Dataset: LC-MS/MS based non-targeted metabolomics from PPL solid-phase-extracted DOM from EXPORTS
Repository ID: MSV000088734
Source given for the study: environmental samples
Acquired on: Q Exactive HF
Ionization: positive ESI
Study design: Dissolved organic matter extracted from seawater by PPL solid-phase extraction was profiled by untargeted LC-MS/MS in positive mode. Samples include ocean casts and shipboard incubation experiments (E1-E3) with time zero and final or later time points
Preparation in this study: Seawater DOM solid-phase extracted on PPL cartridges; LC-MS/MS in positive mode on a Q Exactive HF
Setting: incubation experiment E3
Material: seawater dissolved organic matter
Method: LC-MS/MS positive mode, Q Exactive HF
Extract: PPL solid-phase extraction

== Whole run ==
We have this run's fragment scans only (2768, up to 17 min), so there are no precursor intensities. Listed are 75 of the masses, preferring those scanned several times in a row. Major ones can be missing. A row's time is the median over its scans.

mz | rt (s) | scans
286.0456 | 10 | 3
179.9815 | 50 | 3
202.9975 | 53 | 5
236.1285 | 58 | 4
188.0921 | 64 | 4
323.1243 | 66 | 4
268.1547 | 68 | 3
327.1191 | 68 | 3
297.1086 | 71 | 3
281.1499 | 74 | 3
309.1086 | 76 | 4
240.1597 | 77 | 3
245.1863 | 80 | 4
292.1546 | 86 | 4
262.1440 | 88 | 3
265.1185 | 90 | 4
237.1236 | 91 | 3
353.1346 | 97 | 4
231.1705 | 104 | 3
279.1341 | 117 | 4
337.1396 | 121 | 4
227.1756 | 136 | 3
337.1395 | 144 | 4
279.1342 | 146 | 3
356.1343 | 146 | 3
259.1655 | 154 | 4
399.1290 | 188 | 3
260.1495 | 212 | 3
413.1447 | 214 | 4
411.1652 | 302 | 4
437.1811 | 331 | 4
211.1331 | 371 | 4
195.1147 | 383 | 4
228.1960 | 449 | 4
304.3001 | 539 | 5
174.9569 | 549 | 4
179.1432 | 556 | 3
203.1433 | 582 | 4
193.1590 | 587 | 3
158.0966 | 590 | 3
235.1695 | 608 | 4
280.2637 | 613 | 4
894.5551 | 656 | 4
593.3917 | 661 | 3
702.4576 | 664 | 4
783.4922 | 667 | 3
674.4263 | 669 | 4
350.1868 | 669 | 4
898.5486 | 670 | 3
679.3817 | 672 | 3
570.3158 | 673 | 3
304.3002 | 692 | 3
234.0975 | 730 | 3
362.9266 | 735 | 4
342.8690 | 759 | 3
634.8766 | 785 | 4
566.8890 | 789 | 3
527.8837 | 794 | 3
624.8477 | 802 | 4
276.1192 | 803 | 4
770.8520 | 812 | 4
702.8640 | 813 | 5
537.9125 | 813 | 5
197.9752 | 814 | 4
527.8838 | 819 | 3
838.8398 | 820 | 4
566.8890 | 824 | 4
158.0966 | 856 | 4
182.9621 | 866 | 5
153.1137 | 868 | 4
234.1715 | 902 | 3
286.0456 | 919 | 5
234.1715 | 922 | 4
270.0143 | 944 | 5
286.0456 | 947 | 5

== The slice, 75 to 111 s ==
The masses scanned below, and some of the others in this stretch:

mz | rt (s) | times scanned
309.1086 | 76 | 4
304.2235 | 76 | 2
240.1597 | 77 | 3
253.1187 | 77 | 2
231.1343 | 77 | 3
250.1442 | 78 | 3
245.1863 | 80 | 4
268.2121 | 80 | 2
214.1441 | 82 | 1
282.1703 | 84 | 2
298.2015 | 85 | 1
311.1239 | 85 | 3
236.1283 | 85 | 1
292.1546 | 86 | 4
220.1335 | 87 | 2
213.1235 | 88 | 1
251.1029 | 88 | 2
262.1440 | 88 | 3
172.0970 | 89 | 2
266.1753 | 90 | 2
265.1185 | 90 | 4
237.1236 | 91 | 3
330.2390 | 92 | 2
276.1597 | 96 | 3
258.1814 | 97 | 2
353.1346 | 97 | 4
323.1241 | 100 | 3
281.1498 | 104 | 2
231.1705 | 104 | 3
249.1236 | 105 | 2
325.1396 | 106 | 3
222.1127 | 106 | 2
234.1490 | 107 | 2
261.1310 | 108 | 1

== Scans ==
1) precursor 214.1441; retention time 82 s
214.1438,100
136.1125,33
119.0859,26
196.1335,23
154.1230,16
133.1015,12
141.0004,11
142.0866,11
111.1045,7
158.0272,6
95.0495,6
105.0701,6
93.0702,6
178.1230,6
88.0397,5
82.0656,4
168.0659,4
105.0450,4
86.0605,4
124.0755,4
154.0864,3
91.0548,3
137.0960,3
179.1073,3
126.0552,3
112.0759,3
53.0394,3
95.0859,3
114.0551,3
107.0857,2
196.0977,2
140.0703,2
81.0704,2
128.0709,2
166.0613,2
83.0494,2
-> Composition C11H20NO3+; not identified further.
Peak formulas, by exact mass:
- 214.1438 = C11H20NO3+ (precursor)
- 196.1335 = C11H18NO2+ (H2O lost)
- 179.1073 = C11H15O2+ (H2O + NH3 lost)
- 178.1230 = C11H16NO+ (2 H2O lost)
- 154.1230 = C9H16NO+ (C2H4O2 lost)
- 154.0864 = C8H12NO2+ (C3H8O lost)
- 142.0866 = C7H12NO2+ (C4H8O lost)
- 140.0703 = C7H10NO2+ (C4H10O lost)
- 137.0960 = C9H13O+ (C2H7NO2 lost)
- 136.1125 = C9H14N+ (C2H6O3 lost)
- 133.1015 = C10H13+
- 128.0709 = C6H10NO2+ (C5H10O lost)
- 126.0552 = C6H8NO2+ (C5H12O lost)
- 124.0755 = C7H10NO+ (C4H10O2 lost)
- 119.0859 = C9H11+
- 114.0551 = C5H8NO2+
- 112.0759 = C6H10NO+
- 107.0857 = C8H11+
- 105.0701 = C8H9+
- 95.0859 = C7H11+
- 95.0495 = C6H7O+
- 93.0702 = C7H9+
- 91.0548 = C7H7+
- 88.0397 = C3H6NO2+
- 86.0605 = C4H8NO+
- 83.0494 = C5H7O+
- 82.0656 = C5H8N+
- 81.0704 = C6H9+
- 53.0394 = C4H5+

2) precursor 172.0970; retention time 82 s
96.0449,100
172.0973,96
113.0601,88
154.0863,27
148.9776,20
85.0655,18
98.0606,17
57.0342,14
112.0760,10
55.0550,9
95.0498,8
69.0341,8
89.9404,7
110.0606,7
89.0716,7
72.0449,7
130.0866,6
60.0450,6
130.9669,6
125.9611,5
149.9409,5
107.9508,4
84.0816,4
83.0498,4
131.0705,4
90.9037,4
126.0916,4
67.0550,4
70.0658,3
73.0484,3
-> Composition C8H14NO3+; not identified further.
Peak formulas, by exact mass:
- 172.0973 = C8H14NO3+ (precursor)
- 154.0863 = C8H12NO2+ (H2O lost)
- 130.0866 = C6H12NO2+ (C2H2O lost)
- 113.0601 = C6H9O2+ (C2H5NO lost)
- 112.0760 = C6H10NO+ (C2H4O2 lost)
- 110.0606 = C6H8NO+ (C2H6O2 lost)
- 98.0606 = C5H8NO+ (C3H6O2 lost)
- 96.0449 = C5H6NO+ (C3H8O2 lost)
- 95.0498 = C6H7O+ (C2H7NO2 lost)
- 85.0655 = C5H9O+ (C3H5NO2 lost)
- 84.0816 = C5H10N+ (C3H4O3 lost)
- 83.0498 = C5H7O+ (C3H7NO2 lost)
- 72.0449 = C3H6NO+
- 69.0341 = C4H5O+
- 60.0450 = C2H6NO+
- 57.0342 = C3H5O+
- 55.0550 = C4H7+

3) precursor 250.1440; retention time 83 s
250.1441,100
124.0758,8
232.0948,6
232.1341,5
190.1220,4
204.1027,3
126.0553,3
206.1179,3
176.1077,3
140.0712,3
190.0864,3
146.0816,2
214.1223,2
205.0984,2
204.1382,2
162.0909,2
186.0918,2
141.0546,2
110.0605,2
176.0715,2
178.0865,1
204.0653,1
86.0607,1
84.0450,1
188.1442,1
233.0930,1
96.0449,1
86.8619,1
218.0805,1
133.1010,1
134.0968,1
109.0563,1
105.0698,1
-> Composition C14H20NO3+; not identified further.
Peak formulas, by exact mass:
- 250.1441 = C14H20NO3+ (precursor)
- 232.1341 = C14H18NO2+ (H2O lost)
- 206.1179 = C12H16NO2+ (C2H4O lost)
- 204.1382 = C13H18NO+ (CH2O2 lost)
- 204.1027 = C12H14NO2+ (C2H6O lost)
- 190.0864 = C11H12NO2+ (C3H8O lost)
- 188.1442 = C13H18N+ (CH2O3 lost)
- 186.0918 = C12H12NO+
- 178.0865 = C10H12NO2+ (C4H8O lost)
- 176.1077 = C11H14NO+ (C3H6O2 lost)
- 176.0715 = C10H10NO2+ (C4H10O lost)
- 162.0909 = C10H12NO+ (C4H8O2 lost)
- 146.0816 = C6H12NO3+
- 141.0546 = C7H9O3+
- 140.0712 = C7H10NO2+
- 134.0968 = C9H12N+
- 133.1010 = C10H13+
- 126.0553 = C6H8NO2+
- 124.0758 = C7H10NO+
- 110.0605 = C6H8NO+
- 105.0698 = C8H9+
- 96.0449 = C5H6NO+
- 86.0607 = C4H8NO+
- 84.0450 = C4H6NO+

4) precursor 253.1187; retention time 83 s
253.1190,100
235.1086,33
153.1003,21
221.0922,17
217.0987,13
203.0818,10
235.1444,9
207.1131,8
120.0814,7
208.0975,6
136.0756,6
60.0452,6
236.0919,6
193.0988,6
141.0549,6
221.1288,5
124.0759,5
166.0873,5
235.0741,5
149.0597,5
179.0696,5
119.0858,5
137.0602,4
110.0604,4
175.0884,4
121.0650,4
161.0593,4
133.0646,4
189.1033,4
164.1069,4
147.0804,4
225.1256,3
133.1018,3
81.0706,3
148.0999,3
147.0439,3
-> Composition C12H17N2O4+; not identified further.
Peak formulas, by exact mass:
- 253.1190 = C12H17N2O4+ (precursor)
- 236.0919 = C12H14NO4+ (NH3 lost)
- 235.1086 = C12H15N2O3+ (H2O lost)
- 221.0922 = C11H13N2O3+ (CH4O lost)
- 217.0987 = C12H13N2O2+ (2 H2O lost)
- 208.0975 = C11H14NO3+ (CH3NO lost)
- 207.1131 = C11H15N2O2+ (CH2O2 lost)
- 203.0818 = C11H11N2O2+
- 189.1033 = C11H13N2O+ (CH2O2 + H2O lost)
- 166.0873 = C9H12NO2+ (C3H5NO2 lost)
- 164.1069 = C10H14NO+ (C2H3NO3 lost)
- 161.0593 = C10H9O2+ (C2H8N2O2 lost)
- 149.0597 = C9H9O2+
- 147.0804 = C10H11O+
- 147.0439 = C9H7O2+
- 141.0549 = C7H9O3+
- 137.0602 = C8H9O2+
- 136.0756 = C8H10NO+
- 133.1018 = C10H13+
- 133.0646 = C9H9O+
- 124.0759 = C7H10NO+
- 121.0650 = C8H9O+
- 120.0814 = C8H10N+
- 119.0858 = C9H11+
- 110.0604 = C6H8NO+
- 81.0706 = C6H9+
- 60.0452 = C2H6NO+

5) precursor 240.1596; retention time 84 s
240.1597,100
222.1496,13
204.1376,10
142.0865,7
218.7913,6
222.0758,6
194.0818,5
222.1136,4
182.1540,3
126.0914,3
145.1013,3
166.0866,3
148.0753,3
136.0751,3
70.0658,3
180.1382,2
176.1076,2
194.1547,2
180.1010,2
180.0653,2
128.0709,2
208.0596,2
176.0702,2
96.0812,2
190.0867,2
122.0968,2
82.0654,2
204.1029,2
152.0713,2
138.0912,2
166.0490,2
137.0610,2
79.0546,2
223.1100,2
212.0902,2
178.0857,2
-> Composition C13H22NO3+; not identified further.
Peak formulas, by exact mass:
- 240.1597 = C13H22NO3+ (precursor)
- 222.1496 = C13H20NO2+ (H2O lost)
- 194.1547 = C12H20NO+ (CH2O2 lost)
- 182.1540 = C11H20NO+ (C2H2O2 lost)
- 180.1382 = C11H18NO+ (C2H4O2 lost)
- 176.1076 = C11H14NO+
- 166.0866 = C9H12NO2+ (C4H10O lost)
- 152.0713 = C8H10NO2+ (C5H12O lost)
- 145.1013 = C11H13+
- 142.0865 = C7H12NO2+ (C6H10O lost)
- 138.0912 = C8H12NO+
- 137.0610 = C8H9O2+
- 136.0751 = C8H10NO+
- 128.0709 = C6H10NO2+
- 126.0914 = C7H12NO+
- 122.0968 = C8H12N+
- 96.0812 = C6H10N+
- 82.0654 = C5H8N+
- 79.0546 = C6H7+
- 70.0658 = C4H8N+

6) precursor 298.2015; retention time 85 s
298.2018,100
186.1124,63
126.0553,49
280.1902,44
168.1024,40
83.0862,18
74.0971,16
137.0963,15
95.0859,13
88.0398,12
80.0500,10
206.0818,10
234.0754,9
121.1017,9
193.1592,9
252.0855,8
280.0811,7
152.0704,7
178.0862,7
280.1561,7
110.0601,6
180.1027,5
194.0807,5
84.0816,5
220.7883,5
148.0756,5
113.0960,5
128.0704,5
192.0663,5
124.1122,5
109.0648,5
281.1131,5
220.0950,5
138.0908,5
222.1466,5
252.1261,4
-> Composition C16H28NO4+; not identified further.
Peak formulas, by exact mass:
- 298.2018 = C16H28NO4+ (precursor)
- 193.1592 = C13H21O+
- 186.1124 = C9H16NO3+
- 180.1027 = C10H14NO2+
- 168.1024 = C9H14NO2+
- 152.0704 = C8H10NO2+
- 148.0756 = C9H10NO+
- 137.0963 = C9H13O+
- 128.0704 = C6H10NO2+
- 126.0553 = C6H8NO2+
- 124.1122 = C8H14N+
- 121.1017 = C9H13+
- 113.0960 = C7H13O+
- 110.0601 = C6H8NO+
- 109.0648 = C7H9O+
- 95.0859 = C7H11+
- 88.0398 = C3H6NO2+
- 84.0816 = C5H10N+
- 83.0862 = C6H11+
- 80.0500 = C5H6N+
- 74.0971 = C4H12N+

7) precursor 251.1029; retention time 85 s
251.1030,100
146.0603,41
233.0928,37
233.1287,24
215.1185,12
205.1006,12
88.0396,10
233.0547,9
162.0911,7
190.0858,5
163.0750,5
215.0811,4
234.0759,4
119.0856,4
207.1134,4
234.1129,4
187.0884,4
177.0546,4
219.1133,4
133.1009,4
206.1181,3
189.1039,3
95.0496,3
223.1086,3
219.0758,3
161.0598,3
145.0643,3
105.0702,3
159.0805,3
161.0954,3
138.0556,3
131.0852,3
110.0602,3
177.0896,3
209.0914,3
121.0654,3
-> Composition C12H15N2O4+; not identified further.
Peak formulas, by exact mass:
- 251.1030 = C12H15N2O4+ (precursor)
- 234.0759 = C12H12NO4+ (NH3 lost)
- 233.0928 = C12H13N2O3+ (H2O lost)
- 223.1086 = C11H15N2O3+ (CO lost)
- 207.1134 = C11H15N2O2+ (CO2 lost)
- 177.0546 = C10H9O3+ (C2H6N2O lost)
- 163.0750 = C10H11O2+ (C2H4N2O2 lost)
- 162.0911 = C10H12NO+ (C2H3NO3 lost)
- 161.0598 = C10H9O2+ (C2H6N2O2 lost)
- 159.0805 = C11H11O+ (CH4N2O3 lost)
- 146.0603 = C9H8NO+
- 145.0643 = C10H9O+
- 138.0556 = C7H8NO2+
- 133.1009 = C10H13+
- 131.0852 = C10H11+
- 121.0654 = C8H9O+
- 119.0856 = C9H11+
- 110.0602 = C6H8NO+
- 105.0702 = C8H9+
- 95.0496 = C6H7O+
- 88.0396 = C3H6NO2+

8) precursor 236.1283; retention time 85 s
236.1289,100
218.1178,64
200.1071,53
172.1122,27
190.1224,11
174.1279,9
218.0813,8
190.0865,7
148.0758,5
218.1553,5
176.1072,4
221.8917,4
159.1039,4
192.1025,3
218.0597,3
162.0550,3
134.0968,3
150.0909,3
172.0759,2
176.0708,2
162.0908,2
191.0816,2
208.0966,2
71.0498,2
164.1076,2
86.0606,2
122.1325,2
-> Composition C13H18NO3+; not identified further.
Peak formulas, by exact mass:
- 236.1289 = C13H18NO3+ (precursor)
- 218.1178 = C13H16NO2+ (H2O lost)
- 200.1071 = C13H14NO+ (2 H2O lost)
- 192.1025 = C11H14NO2+ (C2H4O lost)
- 190.1224 = C12H16NO+ (CH2O2 lost)
- 190.0865 = C11H12NO2+ (C2H6O lost)
- 176.1072 = C11H14NO+ (C2H4O2 lost)
- 174.1279 = C12H16N+ (CH2O3 lost)
- 172.1122 = C12H14N+ (CH2O2 + H2O lost)
- 162.0550 = C9H8NO2+ (C4H10O lost)
- 148.0758 = C9H10NO+ (C4H8O2 lost)
- 134.0968 = C9H12N+

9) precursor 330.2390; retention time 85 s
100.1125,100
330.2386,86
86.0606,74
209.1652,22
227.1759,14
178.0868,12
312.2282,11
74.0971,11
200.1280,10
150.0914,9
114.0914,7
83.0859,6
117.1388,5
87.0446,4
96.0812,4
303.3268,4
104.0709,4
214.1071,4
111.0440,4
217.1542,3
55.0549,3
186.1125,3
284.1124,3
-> Likely formula C16H31N3O4 ([M+H]+, ion C16H32N3O4+).
Chance of each structure for C16H31N3O4 [M+H]+:
- NCCCCCCNC(=O)CCCCC(=O)NCCCC(=O)O (in silico) 16%
- other 84%
Peak formulas, by exact mass:
- 330.2386 = C16H32N3O4+ (precursor)
- 312.2282 = C16H30N3O3+ (H2O lost)
- 227.1759 = C12H23N2O2+
- 209.1652 = C12H21N2O+
- 200.1280 = C10H18NO3+
- 178.0868 = C10H12NO2+
- 150.0914 = C9H12NO+
- 117.1388 = C6H17N2+
- 114.0914 = C6H12NO+
- 104.0709 = C4H10NO2+
- 100.1125 = C6H14N+
- 96.0812 = C6H10N+
- 87.0446 = C4H7O2+
- 86.0606 = C4H8NO+
- 83.0859 = C6H11+
- 74.0971 = C4H12N+

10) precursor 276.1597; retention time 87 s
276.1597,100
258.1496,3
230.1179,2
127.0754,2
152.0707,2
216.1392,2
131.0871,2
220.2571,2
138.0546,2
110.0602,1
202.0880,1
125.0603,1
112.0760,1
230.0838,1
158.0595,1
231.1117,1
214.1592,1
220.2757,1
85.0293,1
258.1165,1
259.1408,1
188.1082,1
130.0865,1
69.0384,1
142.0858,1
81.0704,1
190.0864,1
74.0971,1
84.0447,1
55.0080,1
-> Composition C16H22NO3+; not identified further.
Peak formulas, by exact mass:
- 276.1597 = C16H22NO3+ (precursor)
- 258.1496 = C16H20NO2+ (H2O lost)
- 230.1179 = C14H16NO2+ (C2H6O lost)
- 216.1392 = C14H18NO+ (C2H4O2 lost)
- 214.1592 = C15H20N+ (CH2O3 lost)
- 190.0864 = C11H12NO2+ (C5H10O lost)
- 188.1082 = C12H14NO+ (C4H8O2 lost)
- 152.0707 = C8H10NO2+
- 142.0858 = C7H12NO2+
- 138.0546 = C7H8NO2+
- 130.0865 = C6H12NO2+
- 127.0754 = C7H11O2+
- 125.0603 = C7H9O2+
- 112.0760 = C6H10NO+
- 110.0602 = C6H8NO+
- 85.0293 = C4H5O2+
- 84.0447 = C4H6NO+
- 81.0704 = C6H9+
- 74.0971 = C4H12N+

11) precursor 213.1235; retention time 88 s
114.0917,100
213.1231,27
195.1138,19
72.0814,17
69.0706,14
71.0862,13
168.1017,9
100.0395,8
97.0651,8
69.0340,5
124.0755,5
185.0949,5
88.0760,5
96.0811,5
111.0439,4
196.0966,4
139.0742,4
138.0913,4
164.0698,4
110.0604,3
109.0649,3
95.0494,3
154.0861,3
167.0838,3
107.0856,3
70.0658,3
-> Composition C10H17N2O3+; not identified further.
Peak formulas, by exact mass:
- 213.1231 = C10H17N2O3+ (precursor)
- 195.1138 = C10H15N2O2+ (H2O lost)
- 168.1017 = C9H14NO2+ (CH3NO lost)
- 124.0755 = C7H10NO+ (C3H7NO2 lost)
- 114.0917 = C6H12NO+ (C4H5NO2 lost)
- 111.0439 = C6H7O2+
- 100.0395 = C4H6NO2+
- 97.0651 = C6H9O+
- 96.0811 = C6H10N+
- 88.0760 = C4H10NO+
- 72.0814 = C4H10N+
- 71.0862 = C5H11+
- 69.0706 = C5H9+
- 69.0340 = C4H5O+

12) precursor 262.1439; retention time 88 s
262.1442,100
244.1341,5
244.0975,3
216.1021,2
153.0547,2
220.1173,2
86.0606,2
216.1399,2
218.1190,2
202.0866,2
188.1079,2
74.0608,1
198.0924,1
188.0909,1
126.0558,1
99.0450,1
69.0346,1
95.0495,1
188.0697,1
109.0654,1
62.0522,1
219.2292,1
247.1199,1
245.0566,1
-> Composition C15H20NO3+; not identified further.
Peak formulas, by exact mass:
- 262.1442 = C15H20NO3+ (precursor)
- 244.1341 = C15H18NO2+ (H2O lost)
- 218.1190 = C13H16NO2+ (C2H4O lost)
- 216.1399 = C14H18NO+ (CH2O2 lost)
- 216.1021 = C13H14NO2+ (C2H6O lost)
- 202.0866 = C12H12NO2+ (C3H8O lost)
- 198.0924 = C13H12NO+
- 188.1079 = C12H14NO+ (C3H6O2 lost)
- 153.0547 = C8H9O3+
- 126.0558 = C6H8NO2+
- 109.0654 = C7H9O+
- 99.0450 = C5H7O2+
- 95.0495 = C6H7O+
- 86.0606 = C4H8NO+
- 74.0608 = C3H8NO+
- 69.0346 = C4H5O+

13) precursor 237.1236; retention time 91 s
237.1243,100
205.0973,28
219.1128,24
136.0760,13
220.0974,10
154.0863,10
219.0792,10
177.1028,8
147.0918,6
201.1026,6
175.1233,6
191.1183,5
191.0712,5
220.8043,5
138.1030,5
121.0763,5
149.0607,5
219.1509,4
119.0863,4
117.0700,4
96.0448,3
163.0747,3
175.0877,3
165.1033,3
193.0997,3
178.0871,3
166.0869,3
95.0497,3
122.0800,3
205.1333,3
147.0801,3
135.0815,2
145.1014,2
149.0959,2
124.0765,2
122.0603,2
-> Composition C12H17N2O3+; not identified further.
Peak formulas, by exact mass:
- 237.1243 = C12H17N2O3+ (precursor)
- 220.0974 = C12H14NO3+ (NH3 lost)
- 219.1128 = C12H15N2O2+ (H2O lost)
- 205.0973 = C11H13N2O2+ (CH4O lost)
- 201.1026 = C12H13N2O+ (2 H2O lost)
- 191.1183 = C11H15N2O+ (CH2O2 lost)
- 191.0712 = C11H11O3+ (CH6N2 lost)
- 178.0871 = C10H12NO2+ (C2H5NO lost)
- 177.1028 = C10H13N2O+ (C2H4O2 lost)
- 175.1233 = C11H15N2+ (CH2O3 lost)
- 175.0877 = C10H11N2O+ (C2H6O2 lost)
- 166.0869 = C9H12NO2+ (C3H5NO lost)
- 165.1033 = C9H13N2O+ (C3H4O2 lost)
- 154.0863 = C8H12NO2+ (C4H5NO lost)
- 149.0959 = C10H13O+ (C2H4N2O2 lost)
- 149.0607 = C9H9O2+ (C3H8N2O lost)
- 147.0918 = C9H11N2+ (C3H6O3 lost)
- 147.0801 = C10H11O+ (C2H6N2O2 lost)
- 145.1014 = C11H13+ (CH4N2O3 lost)
- 136.0760 = C8H10NO+
- 135.0815 = C9H11O+
- 124.0765 = C7H10NO+
- 122.0603 = C7H8NO+
- 121.0763 = C7H9N2+
- 119.0863 = C9H11+
- 117.0700 = C9H9+
- 96.0448 = C5H6NO+
- 95.0497 = C6H7O+

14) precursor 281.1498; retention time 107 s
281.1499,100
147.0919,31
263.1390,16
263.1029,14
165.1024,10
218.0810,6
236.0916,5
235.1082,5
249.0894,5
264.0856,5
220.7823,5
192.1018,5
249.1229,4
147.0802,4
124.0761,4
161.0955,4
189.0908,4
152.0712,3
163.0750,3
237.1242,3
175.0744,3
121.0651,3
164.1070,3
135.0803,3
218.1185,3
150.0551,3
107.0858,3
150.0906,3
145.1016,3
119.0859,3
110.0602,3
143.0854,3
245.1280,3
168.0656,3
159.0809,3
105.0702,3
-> Best ion formula, uncertain: C14H21N2O4+.
Peak formulas, by exact mass:
- 281.1499 = C14H21N2O4+ (precursor)
- 263.1390 = C14H19N2O3+ (H2O lost)
- 237.1242 = C12H17N2O3+ (C2H4O lost)
- 236.0916 = C12H14NO4+ (C2H7N lost)
- 235.1082 = C12H15N2O3+ (C2H6O lost)
- 218.1185 = C13H16NO2+ (CH5NO2 lost)
- 218.0810 = C12H12NO3+
- 192.1018 = C11H14NO2+ (C3H7NO2 lost)
- 189.0908 = C12H13O2+ (C2H8N2O2 lost)
- 168.0656 = C8H10NO3+
- 165.1024 = C9H13N2O+
- 164.1070 = C10H14NO+
- 163.0750 = C10H11O2+
- 159.0809 = C11H11O+
- 152.0712 = C8H10NO2+
- 150.0551 = C8H8NO2+
- 147.0919 = C9H11N2+
- 147.0802 = C10H11O+
- 145.1016 = C11H13+
- 143.0854 = C11H11+
- 135.0803 = C9H11O+
- 124.0761 = C7H10NO+
- 121.0651 = C8H9O+
- 119.0859 = C9H11+
- 110.0602 = C6H8NO+
- 107.0858 = C8H11+
- 105.0702 = C8H9+

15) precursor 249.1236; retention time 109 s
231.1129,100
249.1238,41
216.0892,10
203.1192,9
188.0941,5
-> Likely formula C13H16N2O3 ([M+H]+, ion C13H17N2O3+).
Chance of each structure for C13H16N2O3 [M+H]+:
- CC1=C(N2CC2)C(=O)C(CCO)=C(N2CC2)C1=O 7%
- Cc1c(CO)c2c(n1C)C(=O)C=C(N(C)C)C2=O 7%
- other 86%
Peak formulas, by exact mass:
- 249.1238 = C13H17N2O3+ (precursor)
- 231.1129 = C13H15N2O2+ (H2O lost)
- 216.0892 = C12H12N2O2+•
- 203.1192 = C12H15N2O+ (CH2O2 lost)

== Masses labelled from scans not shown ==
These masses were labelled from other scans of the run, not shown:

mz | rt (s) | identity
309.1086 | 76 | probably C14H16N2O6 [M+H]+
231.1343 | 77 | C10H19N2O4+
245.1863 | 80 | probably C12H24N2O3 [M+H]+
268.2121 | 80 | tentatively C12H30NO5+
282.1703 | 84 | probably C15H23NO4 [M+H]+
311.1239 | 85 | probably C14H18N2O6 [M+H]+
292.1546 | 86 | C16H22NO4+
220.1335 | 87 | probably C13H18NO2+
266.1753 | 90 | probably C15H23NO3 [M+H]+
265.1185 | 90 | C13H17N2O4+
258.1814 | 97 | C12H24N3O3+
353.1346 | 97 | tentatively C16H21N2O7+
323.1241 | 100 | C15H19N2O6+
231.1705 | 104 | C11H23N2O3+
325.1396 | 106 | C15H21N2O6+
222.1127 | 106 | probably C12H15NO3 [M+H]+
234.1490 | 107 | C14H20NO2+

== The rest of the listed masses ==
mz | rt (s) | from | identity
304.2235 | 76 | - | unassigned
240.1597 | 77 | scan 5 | C13H22NO3+
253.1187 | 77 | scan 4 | C12H17N2O4+
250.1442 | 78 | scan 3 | C14H20NO3+
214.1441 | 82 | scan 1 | C11H20NO3+
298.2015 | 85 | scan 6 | C16H28NO4+
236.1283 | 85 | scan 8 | C13H18NO3+
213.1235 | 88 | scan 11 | C10H17N2O3+
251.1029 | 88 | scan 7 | C12H15N2O4+
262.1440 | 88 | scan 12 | C15H20NO3+
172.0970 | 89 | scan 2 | C8H14NO3+
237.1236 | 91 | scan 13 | C12H17N2O3+
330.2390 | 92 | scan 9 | probably C16H31N3O4 [M+H]+
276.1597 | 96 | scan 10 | C16H22NO3+
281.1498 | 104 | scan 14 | tentatively C14H21N2O4+
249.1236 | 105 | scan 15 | probably C13H16N2O3 [M+H]+
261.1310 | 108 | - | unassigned